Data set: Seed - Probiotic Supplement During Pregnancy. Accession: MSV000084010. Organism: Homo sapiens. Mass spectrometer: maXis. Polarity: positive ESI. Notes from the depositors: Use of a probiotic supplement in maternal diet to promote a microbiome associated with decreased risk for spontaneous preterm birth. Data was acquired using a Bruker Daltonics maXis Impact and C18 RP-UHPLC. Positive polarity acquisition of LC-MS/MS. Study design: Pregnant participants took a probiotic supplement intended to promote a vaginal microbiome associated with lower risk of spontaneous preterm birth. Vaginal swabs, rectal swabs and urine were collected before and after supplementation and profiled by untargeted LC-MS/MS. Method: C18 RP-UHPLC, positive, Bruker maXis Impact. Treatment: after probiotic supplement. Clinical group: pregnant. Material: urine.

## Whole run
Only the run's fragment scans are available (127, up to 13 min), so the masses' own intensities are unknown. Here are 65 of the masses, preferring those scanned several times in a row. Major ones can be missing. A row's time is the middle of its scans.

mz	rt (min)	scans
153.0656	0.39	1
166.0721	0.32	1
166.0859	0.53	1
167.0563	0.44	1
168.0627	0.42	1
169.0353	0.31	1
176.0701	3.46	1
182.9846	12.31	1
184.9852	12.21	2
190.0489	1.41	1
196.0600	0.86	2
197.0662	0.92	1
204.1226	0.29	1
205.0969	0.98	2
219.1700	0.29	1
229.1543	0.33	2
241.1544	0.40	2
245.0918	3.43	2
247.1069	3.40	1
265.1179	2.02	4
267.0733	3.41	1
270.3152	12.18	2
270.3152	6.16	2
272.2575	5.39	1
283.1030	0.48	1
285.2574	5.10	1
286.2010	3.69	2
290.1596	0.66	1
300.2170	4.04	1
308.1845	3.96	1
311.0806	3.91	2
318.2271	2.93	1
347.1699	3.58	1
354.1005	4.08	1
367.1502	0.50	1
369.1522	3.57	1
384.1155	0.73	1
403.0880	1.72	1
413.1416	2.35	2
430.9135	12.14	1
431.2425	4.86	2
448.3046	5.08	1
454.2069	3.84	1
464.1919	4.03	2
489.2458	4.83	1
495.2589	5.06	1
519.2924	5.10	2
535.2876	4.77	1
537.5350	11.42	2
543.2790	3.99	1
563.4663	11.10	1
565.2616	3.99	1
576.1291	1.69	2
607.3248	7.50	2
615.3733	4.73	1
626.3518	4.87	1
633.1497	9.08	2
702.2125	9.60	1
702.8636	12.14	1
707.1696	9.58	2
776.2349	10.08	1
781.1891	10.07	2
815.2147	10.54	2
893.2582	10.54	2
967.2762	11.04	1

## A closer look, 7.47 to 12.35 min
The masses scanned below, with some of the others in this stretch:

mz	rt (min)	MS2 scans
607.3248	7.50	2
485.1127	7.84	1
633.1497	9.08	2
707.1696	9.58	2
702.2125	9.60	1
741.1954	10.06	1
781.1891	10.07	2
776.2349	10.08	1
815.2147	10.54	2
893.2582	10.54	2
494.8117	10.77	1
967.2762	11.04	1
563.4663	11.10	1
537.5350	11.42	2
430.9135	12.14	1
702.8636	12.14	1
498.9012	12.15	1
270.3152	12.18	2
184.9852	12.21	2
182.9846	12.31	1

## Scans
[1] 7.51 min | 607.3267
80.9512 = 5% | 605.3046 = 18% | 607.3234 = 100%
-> Ion formula probably C34H48NaO8+.

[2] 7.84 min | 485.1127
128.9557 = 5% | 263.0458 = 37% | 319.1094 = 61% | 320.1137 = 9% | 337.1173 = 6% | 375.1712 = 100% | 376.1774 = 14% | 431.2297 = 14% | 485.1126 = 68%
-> Ion formula probably C23H21F3N2NaO3S+. This ion alone may not settle the call.

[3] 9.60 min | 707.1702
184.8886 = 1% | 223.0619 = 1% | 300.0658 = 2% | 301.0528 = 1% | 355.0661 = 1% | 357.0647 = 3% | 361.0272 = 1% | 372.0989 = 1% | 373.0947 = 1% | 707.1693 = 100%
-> Likely siloxane background ion. This scan alone may not settle the call. (p = 0.93)

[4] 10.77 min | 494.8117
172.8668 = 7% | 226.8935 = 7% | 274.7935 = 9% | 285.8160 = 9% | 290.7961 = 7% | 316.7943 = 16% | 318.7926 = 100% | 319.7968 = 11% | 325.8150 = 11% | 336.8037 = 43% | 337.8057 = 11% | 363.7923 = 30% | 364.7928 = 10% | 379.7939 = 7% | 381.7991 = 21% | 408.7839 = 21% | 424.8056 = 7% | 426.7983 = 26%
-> Likely inorganic or metal-containing ion. (p = 0.80)

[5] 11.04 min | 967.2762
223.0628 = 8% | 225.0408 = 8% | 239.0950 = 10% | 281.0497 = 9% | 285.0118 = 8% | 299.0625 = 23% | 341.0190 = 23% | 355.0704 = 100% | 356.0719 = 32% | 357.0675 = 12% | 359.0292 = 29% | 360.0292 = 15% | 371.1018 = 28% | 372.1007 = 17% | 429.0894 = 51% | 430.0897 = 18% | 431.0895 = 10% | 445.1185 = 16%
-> Likely siloxane background ion. (p = 0.95)

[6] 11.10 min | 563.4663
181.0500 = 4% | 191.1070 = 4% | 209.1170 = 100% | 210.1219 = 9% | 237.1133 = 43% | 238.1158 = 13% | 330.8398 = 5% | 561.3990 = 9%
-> Likely formula C35H62O5 ([M+H]+, ion C35H63O5+). This scan alone may not settle the call. (p = 0.90).
Peak assignments:
  181.0500 C9H9O4+
  191.1070 C12H15O2+
  209.1170 C12H17O3+
  237.1133 C13H17O4+

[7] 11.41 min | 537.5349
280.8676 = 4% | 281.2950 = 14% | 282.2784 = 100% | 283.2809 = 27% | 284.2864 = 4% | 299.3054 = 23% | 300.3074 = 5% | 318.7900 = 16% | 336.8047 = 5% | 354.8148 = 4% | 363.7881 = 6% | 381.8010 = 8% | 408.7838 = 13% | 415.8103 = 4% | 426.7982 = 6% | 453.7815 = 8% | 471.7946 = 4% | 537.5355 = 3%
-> Tentatively N-[2-(hexadecanoylamino)ethyl]hexadecanamide, CCCCCCCCCCCCCCCC(=O)NCCNC(=O)CCCCCCCCCCCCCCC or a related isomer (C34H68N2O2, [M+H]+). (p = 0.66). Likely class: Fatty Acyls.
Peak assignments:
  281.2950 C18H37N2+
  282.2784 C18H36NO+
  299.3054 C18H39N2O+
  537.5355 C34H69N2O2+ precursor

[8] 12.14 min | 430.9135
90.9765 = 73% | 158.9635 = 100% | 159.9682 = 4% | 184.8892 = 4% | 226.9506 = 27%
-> Likely salt cluster ion. (p = 0.80)

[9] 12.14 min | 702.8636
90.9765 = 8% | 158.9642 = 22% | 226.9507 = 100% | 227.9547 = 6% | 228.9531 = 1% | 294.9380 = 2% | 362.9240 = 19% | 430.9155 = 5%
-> Likely salt cluster ion. (p = 0.82)

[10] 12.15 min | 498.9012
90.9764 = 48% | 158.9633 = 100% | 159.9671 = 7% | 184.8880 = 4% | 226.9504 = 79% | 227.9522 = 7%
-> Likely salt cluster ion. (p = 0.96)

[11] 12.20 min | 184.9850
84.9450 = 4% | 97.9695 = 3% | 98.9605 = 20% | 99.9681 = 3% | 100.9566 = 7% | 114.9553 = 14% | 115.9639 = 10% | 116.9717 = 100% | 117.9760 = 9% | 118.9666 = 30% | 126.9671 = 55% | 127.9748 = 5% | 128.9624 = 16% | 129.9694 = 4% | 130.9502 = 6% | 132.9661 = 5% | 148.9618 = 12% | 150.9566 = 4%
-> Likely inorganic or metal-containing ion. (p = 0.80)

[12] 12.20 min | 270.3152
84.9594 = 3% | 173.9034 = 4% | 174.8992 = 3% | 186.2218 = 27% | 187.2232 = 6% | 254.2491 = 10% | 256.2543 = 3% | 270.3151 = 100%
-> Ion formula C18H40N+; adduct and structure open. This scan alone may not settle the call.

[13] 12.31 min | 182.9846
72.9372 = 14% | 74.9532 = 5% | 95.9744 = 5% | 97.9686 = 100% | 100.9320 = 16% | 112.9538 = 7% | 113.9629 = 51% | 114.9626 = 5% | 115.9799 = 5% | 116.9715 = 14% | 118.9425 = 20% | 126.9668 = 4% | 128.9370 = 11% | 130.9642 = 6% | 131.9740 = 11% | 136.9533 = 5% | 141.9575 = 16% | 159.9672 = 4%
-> Likely inorganic or metal-containing ion. (p = 0.80)

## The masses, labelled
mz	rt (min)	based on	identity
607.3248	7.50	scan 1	tentatively C34H48NaO8+
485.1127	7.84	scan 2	tentatively C23H21F3N2NaO3S+
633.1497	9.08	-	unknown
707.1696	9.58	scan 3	probably a siloxane background ion
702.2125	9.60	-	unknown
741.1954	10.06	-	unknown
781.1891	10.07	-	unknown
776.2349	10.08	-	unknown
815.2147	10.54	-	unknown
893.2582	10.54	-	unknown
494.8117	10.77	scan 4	probably an inorganic or metal-containing ion
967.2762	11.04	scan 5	probably a siloxane background ion
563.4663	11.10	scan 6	probably C35H62O5 [M+H]+
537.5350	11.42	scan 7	tentatively N-[2-(hexadecanoylamino)ethyl]hexadecanamide or an isomer, C34H68N2O2 [M+H]+, usually a lab contaminant
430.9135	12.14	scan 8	probably a salt cluster ion
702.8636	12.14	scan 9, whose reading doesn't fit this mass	unknown
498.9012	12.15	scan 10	probably a salt cluster ion
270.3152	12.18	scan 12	probably C18H40N+
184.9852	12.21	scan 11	probably an inorganic or metal-containing ion
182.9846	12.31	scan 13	probably an inorganic or metal-containing ion